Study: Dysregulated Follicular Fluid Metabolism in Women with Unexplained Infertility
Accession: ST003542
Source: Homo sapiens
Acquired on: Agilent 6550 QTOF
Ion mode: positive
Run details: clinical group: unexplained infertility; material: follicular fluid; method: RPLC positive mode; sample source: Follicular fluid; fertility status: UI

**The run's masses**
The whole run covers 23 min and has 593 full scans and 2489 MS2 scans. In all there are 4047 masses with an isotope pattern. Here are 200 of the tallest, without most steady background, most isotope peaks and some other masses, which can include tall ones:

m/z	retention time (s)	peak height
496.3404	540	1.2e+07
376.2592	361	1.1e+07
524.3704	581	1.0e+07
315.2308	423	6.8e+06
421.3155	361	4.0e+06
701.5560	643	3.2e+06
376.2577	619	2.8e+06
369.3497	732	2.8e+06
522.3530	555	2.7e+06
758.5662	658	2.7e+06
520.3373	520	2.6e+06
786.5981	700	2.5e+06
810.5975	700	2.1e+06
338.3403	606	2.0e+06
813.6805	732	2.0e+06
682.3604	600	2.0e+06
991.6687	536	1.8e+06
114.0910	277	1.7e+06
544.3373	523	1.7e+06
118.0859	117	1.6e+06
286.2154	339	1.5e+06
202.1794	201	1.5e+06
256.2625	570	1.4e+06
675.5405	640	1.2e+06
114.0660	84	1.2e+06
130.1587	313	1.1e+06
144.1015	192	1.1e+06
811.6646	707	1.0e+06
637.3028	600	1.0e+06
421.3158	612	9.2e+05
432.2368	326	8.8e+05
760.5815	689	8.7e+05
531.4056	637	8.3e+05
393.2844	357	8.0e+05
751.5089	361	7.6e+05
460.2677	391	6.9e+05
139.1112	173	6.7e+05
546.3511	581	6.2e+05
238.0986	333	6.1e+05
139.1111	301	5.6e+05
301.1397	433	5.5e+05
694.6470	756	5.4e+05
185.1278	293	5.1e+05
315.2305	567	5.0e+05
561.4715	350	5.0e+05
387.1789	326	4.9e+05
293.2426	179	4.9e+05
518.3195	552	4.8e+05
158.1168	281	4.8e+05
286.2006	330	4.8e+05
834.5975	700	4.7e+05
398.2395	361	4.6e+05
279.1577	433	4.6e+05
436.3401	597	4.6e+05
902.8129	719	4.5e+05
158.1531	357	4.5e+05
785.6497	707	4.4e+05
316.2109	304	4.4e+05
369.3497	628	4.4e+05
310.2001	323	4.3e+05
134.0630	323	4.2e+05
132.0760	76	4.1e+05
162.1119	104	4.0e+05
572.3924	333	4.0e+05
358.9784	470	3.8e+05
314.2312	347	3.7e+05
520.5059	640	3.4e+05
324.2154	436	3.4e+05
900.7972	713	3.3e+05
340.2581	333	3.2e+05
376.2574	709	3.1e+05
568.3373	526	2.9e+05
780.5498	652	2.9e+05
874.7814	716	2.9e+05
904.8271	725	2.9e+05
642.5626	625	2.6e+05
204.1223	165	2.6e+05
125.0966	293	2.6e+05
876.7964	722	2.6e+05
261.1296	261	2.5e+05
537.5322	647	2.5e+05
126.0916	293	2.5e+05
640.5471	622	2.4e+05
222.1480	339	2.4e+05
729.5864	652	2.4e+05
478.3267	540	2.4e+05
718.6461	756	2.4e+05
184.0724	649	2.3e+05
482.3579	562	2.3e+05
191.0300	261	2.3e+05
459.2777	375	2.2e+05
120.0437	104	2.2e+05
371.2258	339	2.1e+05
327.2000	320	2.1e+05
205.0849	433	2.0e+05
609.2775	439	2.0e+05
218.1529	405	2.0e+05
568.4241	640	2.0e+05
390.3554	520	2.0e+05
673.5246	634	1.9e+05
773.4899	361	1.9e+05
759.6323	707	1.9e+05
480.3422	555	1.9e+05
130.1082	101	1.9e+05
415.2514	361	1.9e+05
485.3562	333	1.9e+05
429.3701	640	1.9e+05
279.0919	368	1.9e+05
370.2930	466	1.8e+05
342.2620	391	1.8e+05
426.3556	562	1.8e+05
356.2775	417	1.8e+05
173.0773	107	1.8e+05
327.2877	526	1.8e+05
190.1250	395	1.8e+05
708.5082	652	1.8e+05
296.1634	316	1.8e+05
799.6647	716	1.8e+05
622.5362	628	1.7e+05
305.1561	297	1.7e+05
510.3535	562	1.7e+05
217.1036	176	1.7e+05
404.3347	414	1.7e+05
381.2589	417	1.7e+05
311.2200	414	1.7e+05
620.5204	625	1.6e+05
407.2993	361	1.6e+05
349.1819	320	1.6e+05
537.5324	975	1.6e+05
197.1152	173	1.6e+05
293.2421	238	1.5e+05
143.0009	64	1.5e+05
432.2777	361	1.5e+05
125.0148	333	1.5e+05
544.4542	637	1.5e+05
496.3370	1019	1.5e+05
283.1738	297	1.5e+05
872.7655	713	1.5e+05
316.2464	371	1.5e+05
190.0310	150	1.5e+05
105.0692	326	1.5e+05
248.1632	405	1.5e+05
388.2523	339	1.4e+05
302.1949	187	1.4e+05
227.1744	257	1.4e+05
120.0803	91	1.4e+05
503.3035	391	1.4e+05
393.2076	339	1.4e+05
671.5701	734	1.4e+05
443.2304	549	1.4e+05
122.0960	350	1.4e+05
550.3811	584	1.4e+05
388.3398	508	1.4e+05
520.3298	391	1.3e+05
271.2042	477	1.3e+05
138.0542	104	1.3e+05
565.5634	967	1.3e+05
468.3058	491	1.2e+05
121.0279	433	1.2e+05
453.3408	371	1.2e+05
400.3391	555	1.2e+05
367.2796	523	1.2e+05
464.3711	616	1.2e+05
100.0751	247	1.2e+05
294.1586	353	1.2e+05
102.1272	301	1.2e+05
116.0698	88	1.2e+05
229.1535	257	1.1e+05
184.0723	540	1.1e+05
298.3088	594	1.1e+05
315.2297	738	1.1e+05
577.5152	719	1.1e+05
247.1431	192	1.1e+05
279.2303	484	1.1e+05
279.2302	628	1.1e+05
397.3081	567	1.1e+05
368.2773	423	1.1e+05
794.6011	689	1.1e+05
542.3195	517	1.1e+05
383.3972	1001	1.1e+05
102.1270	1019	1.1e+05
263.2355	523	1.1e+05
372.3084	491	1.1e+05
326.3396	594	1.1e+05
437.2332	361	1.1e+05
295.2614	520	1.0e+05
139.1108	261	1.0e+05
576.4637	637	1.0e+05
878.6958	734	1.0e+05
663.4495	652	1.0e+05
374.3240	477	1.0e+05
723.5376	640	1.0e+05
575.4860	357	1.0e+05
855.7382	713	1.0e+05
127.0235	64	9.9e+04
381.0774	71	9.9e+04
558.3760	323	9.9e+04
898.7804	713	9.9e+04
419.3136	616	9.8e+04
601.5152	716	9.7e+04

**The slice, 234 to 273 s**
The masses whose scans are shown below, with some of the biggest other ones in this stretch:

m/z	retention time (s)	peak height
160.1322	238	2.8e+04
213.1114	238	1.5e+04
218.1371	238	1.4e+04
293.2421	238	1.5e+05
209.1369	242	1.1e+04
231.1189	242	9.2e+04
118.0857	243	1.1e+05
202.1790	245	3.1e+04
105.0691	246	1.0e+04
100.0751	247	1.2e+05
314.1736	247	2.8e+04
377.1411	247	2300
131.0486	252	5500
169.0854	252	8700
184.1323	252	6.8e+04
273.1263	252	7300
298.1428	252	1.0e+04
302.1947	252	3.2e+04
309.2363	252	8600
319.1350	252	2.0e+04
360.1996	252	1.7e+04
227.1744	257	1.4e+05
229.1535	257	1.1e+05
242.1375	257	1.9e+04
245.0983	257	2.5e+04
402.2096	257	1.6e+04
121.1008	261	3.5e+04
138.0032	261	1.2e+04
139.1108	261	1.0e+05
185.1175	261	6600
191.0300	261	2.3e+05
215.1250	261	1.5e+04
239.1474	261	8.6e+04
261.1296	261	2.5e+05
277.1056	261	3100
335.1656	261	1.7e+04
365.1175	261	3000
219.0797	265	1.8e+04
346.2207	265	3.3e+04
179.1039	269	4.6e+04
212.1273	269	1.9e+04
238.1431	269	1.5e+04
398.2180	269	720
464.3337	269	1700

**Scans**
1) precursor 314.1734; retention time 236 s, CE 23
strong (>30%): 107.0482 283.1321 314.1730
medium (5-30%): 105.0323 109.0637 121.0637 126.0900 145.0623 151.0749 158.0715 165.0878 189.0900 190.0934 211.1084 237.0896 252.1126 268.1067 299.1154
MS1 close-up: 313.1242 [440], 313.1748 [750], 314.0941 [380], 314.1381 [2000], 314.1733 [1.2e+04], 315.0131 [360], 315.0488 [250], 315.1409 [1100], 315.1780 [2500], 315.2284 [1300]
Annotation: Ion formula C19H24NO3+; adduct and structure open. Confidence 1.00.
Fragment ions: 314.1730 = precursor; 283.1321 = C18H19O3+ loss of CH5N; 268.1067 = C17H16O3+•; 252.1126 = C17H16O2+•; 237.0896 = C16H13O2+; 189.0900 = C12H13O2+; 151.0749 = C9H11O2+; 126.0900 = C7H12NO+; 121.0637 = C8H9O+; 109.0637 = C7H9O+; 107.0482 = C7H7O+; 105.0323 = C7H5O+

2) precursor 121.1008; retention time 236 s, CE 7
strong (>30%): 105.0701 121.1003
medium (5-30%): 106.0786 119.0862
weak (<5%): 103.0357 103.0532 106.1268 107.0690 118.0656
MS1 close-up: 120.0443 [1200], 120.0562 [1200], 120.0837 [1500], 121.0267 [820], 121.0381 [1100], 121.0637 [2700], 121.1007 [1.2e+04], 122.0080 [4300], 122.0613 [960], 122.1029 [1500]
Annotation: Ion formula C9H13+; adduct and structure open. This scan alone may not settle the call. Confidence 0.98.
Fragment ions: 121.1003 = precursor; 105.0701 = C8H9+ loss of CH4

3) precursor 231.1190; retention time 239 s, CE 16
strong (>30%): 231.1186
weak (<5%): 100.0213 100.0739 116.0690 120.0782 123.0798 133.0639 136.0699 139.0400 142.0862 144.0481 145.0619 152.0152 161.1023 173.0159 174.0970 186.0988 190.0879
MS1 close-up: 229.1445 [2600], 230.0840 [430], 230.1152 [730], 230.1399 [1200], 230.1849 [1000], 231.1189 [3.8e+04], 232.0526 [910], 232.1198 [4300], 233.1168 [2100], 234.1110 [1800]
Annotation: Best ion formula, uncertain: C9H20NaO5+. Another ion of the same compound would help confirm this.

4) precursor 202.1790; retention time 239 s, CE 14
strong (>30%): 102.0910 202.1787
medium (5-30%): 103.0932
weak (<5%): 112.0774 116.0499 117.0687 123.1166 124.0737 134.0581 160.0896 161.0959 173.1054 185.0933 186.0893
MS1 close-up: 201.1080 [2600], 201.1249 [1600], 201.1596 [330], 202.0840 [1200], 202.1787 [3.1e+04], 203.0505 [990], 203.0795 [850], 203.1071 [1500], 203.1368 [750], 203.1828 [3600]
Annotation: Tentatively 4-Hydroxy-1-(2-hydroxyethyl)-2,2,6,6-tetramethylpiperidine, CC1(C)CC(O)CC(C)(C)N1CCO (C11H23NO2, [M+H]+). Confidence 0.66. Class: Piperidines. This scan alone may not settle the call.
Fragment ions: 202.1787 = precursor; 123.1166 = C9H15+; 102.0910 = C5H12NO+
Structure candidates for C11H23NO2 [M+H]+, most likely first: 4-Hydroxy-1-(2-hydroxyethyl)-2,2,6,6-tetramethylpiperidine, CC1(C)CC(O)CC(C)(C)N1CCO (66%); 1-(2-hydroxyethyl)-2,2,5,6-tetramethylpiperidin-4-ol, CC1C(O)CC(C)(C)N(CCO)C1C (3%); something else (31%)

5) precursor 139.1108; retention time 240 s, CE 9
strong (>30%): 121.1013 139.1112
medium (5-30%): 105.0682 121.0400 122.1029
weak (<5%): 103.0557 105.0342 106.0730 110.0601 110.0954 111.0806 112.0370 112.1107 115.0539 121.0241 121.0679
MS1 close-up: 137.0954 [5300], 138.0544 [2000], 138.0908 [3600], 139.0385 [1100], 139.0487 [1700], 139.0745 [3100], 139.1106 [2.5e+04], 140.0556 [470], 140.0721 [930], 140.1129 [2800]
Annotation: Ion formula C9H15O+; adduct and structure open. This scan alone may not settle the call. Confidence 0.94.
Fragment ions: 139.1112 = precursor; 121.1013 = C9H13+ loss of H2O; 111.0806 = C7H11O+ loss of C2H4

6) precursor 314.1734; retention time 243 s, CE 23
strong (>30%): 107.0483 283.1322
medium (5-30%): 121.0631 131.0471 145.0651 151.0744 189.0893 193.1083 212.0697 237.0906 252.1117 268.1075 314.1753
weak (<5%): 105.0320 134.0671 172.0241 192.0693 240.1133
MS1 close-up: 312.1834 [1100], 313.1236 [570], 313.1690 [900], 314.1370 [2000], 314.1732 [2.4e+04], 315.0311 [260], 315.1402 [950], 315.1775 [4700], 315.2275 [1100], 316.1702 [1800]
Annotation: [M+H]+ of C19H23NO3. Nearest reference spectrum Armepavine, COc1cc2c(cc1OC)C(Cc1ccc(O)cc1)N(C)CC2; the fit is partial, so an isomer is as likely.
Fragment ions: 314.1753 = precursor; 283.1322 = C18H19O3+ loss of CH5N; 268.1075 = C17H16O3+•; 189.0893 = C12H13O2+; 151.0744 = C9H11O2+; 107.0483 = C7H7O+

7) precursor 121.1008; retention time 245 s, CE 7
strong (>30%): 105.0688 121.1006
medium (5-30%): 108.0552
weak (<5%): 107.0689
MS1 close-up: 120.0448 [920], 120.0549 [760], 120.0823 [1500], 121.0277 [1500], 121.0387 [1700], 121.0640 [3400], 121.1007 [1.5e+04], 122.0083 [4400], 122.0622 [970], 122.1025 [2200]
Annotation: Appears at about the same time as scan 5, which has this ion among its fragments, so it may be a piece broken off in the ion source. Without that clue: Ion formula C9H13+; adduct and structure open. Confidence 1.00.
Fragment ions: 121.1006 = precursor; 105.0688 = C8H9+ loss of CH4

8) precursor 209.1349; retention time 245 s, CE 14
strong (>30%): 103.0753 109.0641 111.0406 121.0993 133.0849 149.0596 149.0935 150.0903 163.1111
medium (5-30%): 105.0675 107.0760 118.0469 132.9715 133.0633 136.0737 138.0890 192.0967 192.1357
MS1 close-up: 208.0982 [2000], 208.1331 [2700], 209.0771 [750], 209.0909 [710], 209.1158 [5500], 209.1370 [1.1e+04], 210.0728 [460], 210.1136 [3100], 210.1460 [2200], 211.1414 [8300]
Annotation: Unknown.

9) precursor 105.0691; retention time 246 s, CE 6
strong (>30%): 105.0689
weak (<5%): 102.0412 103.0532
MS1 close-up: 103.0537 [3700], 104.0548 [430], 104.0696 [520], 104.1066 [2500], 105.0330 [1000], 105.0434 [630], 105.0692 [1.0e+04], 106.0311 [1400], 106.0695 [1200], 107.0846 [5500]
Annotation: Ion formula C8H9+; adduct and structure open. May be an in-source fragment.

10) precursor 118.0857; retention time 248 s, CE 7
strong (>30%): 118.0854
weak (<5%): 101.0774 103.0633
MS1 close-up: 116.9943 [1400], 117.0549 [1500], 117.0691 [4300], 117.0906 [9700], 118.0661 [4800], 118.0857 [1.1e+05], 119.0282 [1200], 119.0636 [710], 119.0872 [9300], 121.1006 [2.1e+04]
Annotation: Ion formula C5H12NO2+; adduct and structure open. This scan alone may not settle the call.

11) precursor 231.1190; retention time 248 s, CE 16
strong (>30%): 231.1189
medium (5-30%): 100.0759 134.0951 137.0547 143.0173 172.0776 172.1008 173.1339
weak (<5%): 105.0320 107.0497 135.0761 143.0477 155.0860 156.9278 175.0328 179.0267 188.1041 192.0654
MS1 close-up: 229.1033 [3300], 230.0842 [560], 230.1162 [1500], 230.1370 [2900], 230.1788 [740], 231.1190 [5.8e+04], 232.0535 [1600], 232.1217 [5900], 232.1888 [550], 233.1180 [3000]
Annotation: Best ion formula, uncertain: C9H20NaO5+. Another ion of the same compound would help confirm this.

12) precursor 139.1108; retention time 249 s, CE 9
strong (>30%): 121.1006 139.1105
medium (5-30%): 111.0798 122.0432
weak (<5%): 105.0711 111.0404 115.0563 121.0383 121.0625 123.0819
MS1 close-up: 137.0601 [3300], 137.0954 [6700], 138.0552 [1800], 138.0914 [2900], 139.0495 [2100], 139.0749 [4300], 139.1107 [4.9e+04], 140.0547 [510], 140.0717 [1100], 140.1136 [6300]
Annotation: Ion formula C9H15O+; adduct and structure open. This scan alone may not settle the call. Confidence 0.94.
Fragment ions: 139.1105 = precursor; 121.1006 = C9H13+ loss of H2O; 111.0798 = C7H11O+ loss of C2H4
Structure candidates for C9H14O [M+H]+, most likely first: CC(=O)C1CC=C(C)CC1 (9%); 1-(2,5-dimethylcyclopenten-1-yl)ethanone, CC(=O)C1=C(C)CCC1C (3%); something else (88%)

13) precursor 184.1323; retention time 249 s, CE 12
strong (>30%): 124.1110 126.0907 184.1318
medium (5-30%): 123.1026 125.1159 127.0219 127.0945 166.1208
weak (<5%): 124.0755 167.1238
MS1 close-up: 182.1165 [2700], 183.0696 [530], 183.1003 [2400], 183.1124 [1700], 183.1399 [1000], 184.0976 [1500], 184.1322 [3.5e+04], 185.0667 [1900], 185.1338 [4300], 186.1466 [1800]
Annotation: Ion C10H18NO2+, likely [M+H]+ of C10H17NO2; structure open. Confidence 0.73.
Fragment ions: 184.1318 = precursor; 166.1208 = C10H16NO+ loss of H2O; 126.0907 = C7H12NO+ loss of C3H6O; 124.1110 = C8H14N+ loss of C2H4O2

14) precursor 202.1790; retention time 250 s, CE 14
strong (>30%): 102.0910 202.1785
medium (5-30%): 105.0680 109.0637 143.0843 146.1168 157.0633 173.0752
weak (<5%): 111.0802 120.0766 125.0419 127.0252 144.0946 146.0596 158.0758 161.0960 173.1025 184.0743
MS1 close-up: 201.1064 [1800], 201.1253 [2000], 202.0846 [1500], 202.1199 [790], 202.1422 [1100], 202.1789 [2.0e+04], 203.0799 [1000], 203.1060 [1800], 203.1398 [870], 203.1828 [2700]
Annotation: Ion formula C11H24NO2+; adduct and structure open. Confidence 0.99.
Fragment ions: 202.1785 = precursor; 146.1168 = C7H16NO2+ loss of C4H8; 111.0802 = C7H11O+; 109.0637 = C7H9O+; 102.0910 = C5H12NO+
Structure candidates for C11H23NO2 [M+H]+, most likely first: 4-Hydroxy-1-(2-hydroxyethyl)-2,2,6,6-tetramethylpiperidine, CC1(C)CC(O)CC(C)(C)N1CCO (14%); something else (86%)

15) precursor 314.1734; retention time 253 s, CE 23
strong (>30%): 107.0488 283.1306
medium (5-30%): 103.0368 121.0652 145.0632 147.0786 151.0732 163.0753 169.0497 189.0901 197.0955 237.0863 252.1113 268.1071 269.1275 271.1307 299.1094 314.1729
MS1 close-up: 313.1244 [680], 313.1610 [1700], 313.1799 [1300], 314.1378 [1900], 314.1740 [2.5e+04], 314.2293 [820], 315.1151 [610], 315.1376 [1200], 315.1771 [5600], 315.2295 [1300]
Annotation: Ion formula C19H24NO3+; adduct and structure open. This scan alone may not settle the call. Confidence 0.98.
Fragment ions: 314.1729 = precursor; 283.1306 = C18H19O3+ loss of CH5N; 271.1307 = C17H19O3+ loss of C2H5N; 197.0955 = C14H13O+; 189.0901 = C12H13O2+; 163.0753 = C10H11O2+; 147.0786 = C10H11O+; 145.0632 = C10H9O+; 107.0488 = C7H7O+

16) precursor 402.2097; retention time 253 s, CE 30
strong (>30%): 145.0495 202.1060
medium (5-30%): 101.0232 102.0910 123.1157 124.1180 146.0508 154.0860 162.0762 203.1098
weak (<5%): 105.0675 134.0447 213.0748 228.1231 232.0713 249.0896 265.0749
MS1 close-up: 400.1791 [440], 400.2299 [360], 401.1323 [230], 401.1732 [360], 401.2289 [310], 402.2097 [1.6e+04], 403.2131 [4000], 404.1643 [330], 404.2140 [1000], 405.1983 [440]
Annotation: Ion C19H32NO8+, likely [M+H]+ of C19H31NO8; structure open. Confidence 0.93. Class: Carboxylic acids and derivatives.
Fragment ions: 202.1060 = C9H16NO4+; 154.0860 = C8H12NO2+; 145.0495 = C6H9O4+; 123.1157 = C9H15+; 102.0910 = C5H12NO+; 101.0232 = C4H5O3+
Structure candidates for C19H31NO8 [M+H]+, most likely first: CC1(C)CC(OC(=O)CCC(=O)O)CC(C)(C)N1CCOC(=O)CCC(=O)O (in silico) (22%); something else (78%)

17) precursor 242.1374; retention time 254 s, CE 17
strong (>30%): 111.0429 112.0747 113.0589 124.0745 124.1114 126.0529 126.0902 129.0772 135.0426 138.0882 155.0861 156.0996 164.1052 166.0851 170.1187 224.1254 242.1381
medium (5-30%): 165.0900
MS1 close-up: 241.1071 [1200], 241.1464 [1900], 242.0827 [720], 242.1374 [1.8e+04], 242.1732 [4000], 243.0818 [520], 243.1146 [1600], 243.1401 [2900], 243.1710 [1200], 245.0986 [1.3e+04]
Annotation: Best ion formula, uncertain: C12H20NO4+. Confidence 0.88.
Fragment ions: 242.1381 = precursor; 166.0851 = C9H12NO2+ loss of C3H8O2; 165.0900 = C10H13O2+ loss of C2H7NO2; 164.1052 = C10H14NO+ loss of C2H6O3; 126.0902 = C7H12NO+; 124.1114 = C8H14N+; 124.0745 = C7H10NO+; 113.0589 = C6H9O2+; 112.0747 = C6H10NO+; 111.0429 = C6H7O2+

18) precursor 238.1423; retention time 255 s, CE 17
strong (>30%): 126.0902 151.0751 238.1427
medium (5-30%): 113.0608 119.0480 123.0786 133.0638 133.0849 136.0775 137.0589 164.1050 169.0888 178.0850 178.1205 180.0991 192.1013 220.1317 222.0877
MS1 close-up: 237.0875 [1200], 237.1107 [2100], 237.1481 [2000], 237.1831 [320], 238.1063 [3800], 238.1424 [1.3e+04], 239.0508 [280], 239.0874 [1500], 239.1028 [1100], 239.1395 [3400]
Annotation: Ion C13H20NO3+, likely [M+H]+ of C13H19NO3; structure open. Confidence 0.84.
Fragment ions: 238.1427 = precursor; 220.1317 = C13H18NO2+ loss of H2O; 192.1013 = C11H14NO2+ loss of C2H6O; 178.0850 = C10H12NO2+ loss of C3H8O; 151.0751 = C9H11O2+ loss of C4H9NO; 137.0589 = C8H9O2+; 133.0638 = C9H9O+; 126.0902 = C7H12NO+; 119.0480 = C8H7O+

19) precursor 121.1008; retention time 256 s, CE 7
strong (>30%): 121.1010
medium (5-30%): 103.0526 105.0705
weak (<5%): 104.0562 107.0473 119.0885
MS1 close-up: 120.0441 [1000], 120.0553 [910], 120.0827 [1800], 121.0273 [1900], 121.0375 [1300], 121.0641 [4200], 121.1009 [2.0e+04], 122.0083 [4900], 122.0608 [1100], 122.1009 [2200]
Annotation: This mass peaks at the same time as that of scan 5, whose fragments include this mass, so it may be a piece broken off in the ion source. From this scan alone: Ion formula C9H13+; adduct and structure open. This scan alone may not settle the call.

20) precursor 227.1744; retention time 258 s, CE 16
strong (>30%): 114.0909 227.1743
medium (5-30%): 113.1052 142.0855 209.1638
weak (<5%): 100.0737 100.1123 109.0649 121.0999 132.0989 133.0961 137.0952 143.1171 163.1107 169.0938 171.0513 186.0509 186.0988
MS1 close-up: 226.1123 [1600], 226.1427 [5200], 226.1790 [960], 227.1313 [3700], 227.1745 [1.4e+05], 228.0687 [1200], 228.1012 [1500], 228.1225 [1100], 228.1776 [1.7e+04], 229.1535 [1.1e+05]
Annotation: Ion formula C12H23N2O2+; adduct and structure open. Confidence 0.99.
Fragment ions: 227.1743 = precursor; 209.1638 = C12H21N2O+ loss of H2O; 163.1107 = C11H15O+; 143.1171 = C7H15N2O+ loss of C5H8O; 142.0855 = C7H12NO2+ loss of C5H11N; 137.0952 = C9H13O+ loss of C3H10N2O; 133.0961 = C5H13N2O2+ loss of C7H10; 121.0999 = C9H13+; 114.0909 = C6H12NO+; 109.0649 = C7H9O+; 100.1123 = C6H14N+

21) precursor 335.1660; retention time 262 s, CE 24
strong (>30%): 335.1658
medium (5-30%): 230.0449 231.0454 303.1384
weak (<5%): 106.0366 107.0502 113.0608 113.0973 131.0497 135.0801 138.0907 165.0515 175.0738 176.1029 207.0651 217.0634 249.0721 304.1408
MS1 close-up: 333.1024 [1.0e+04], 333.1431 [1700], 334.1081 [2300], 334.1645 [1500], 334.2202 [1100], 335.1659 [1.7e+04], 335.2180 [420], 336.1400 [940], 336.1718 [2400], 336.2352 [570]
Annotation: Neutral losses: CH4O to 303.1384. Low-mass fragments fit 135.0801 C9H11O+.

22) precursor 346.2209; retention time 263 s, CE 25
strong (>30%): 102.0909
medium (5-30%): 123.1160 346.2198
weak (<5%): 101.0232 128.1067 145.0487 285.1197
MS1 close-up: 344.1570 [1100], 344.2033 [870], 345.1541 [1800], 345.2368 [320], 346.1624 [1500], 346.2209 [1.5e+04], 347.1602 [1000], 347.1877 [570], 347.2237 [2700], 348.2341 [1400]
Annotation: Ion C17H32NO6+, likely [M+H]+ of C17H31NO6; structure open. Confidence 0.97.
Fragment ions: 346.2198 = precursor; 145.0487 = C6H9O4+; 123.1160 = C9H15+; 102.0909 = C5H12NO+
Structure candidates for C17H31NO6 [M+H]+, most likely first: CC1(C)CC(OC(=O)CCC(=O)OCCO)CC(C)(C)N1CCO (in silico) (16%); CC1(C)CC(OCCOC(=O)CCC(=O)O)CC(C)(C)N1CCO (in silico) (5%); something else (79%)

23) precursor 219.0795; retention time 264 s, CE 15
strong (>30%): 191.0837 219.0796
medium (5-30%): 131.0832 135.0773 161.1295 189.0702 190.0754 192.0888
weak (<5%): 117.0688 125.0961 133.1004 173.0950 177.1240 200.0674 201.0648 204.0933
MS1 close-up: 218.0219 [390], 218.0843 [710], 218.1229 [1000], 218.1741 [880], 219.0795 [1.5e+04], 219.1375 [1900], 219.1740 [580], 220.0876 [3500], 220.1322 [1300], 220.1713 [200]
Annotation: Best ion formula, uncertain: C16H11O+. Confidence 0.89.
Fragment ions: 219.0796 = precursor; 191.0837 = C15H11+ loss of CO

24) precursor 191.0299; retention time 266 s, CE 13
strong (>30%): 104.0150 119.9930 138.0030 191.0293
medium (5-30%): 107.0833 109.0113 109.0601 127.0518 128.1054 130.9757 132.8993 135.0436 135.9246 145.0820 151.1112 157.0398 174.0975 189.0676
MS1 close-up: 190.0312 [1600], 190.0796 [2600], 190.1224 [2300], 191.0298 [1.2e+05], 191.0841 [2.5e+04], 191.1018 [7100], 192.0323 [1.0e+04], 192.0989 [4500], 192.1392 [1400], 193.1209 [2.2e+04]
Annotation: Unknown.

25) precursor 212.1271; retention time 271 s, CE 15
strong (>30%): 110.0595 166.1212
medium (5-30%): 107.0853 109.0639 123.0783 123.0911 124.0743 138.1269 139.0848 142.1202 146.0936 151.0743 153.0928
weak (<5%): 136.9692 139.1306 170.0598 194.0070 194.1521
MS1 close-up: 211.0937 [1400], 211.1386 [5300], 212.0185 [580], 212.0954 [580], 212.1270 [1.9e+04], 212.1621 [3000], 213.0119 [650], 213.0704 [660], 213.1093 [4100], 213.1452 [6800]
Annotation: Ion formula C11H18NO3+; adduct and structure open. Confidence 1.00. Class: Carboxylic acids and derivatives.
Fragment ions: 166.1212 = C10H16NO+ loss of CH2O2; 151.0743 = C9H11O2+ loss of C2H7NO; 138.1269 = C9H16N+ loss of C2H2O3; 124.0743 = C7H10NO+ loss of C4H8O2; 110.0595 = C6H8NO+; 109.0639 = C7H9O+; 107.0853 = C8H11+

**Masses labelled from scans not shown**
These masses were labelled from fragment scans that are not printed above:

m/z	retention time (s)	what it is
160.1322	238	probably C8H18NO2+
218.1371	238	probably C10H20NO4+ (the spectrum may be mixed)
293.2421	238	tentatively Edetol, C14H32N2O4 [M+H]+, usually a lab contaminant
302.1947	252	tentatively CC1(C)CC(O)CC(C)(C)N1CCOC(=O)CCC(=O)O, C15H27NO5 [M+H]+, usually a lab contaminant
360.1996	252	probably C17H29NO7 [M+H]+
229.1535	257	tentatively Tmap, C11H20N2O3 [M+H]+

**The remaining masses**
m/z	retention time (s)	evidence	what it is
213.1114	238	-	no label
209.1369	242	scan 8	no label
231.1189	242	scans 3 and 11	tentatively C9H20NaO5+
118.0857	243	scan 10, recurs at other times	probably C5H12NO2+ (perhaps background, or a peak's tail)
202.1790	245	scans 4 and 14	tentatively 4-Hydroxy-1-(2-hydroxyethyl)-2,2,6,6-tetramethylpiperidine, C11H23NO2 [M+H]+, usually a lab contaminant
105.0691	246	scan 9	probably C8H9+
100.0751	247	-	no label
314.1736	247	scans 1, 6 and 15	tentatively Armepavine or an isomer, C19H23NO3 [M+H]+
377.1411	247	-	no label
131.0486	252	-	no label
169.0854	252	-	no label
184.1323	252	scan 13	probably C10H17NO2 [M+H]+
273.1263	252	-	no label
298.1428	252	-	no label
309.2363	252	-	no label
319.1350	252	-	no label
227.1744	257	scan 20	C12H23N2O2+
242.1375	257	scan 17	tentatively C12H20NO4+
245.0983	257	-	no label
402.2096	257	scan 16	probably C19H31NO8 [M+H]+
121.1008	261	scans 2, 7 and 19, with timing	C9H13+, probably an in-source fragment of the molecule that gives 139.1108 (C9H15O+)
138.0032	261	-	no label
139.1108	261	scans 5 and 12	probably C9H15O+
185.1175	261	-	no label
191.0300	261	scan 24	no label
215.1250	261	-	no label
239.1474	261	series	likely an ethoxylated polymer, in a series with steps of C2H4O
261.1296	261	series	likely an ethoxylated polymer, in a series with steps of C2H4O
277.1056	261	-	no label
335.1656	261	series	likely an ethoxylated polymer, in a series with steps of C2H4O
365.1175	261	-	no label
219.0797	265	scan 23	tentatively C16H11O+
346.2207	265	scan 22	probably C17H31NO6 [M+H]+
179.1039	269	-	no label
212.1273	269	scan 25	C11H18NO3+
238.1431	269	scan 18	probably C13H19NO3 [M+H]+
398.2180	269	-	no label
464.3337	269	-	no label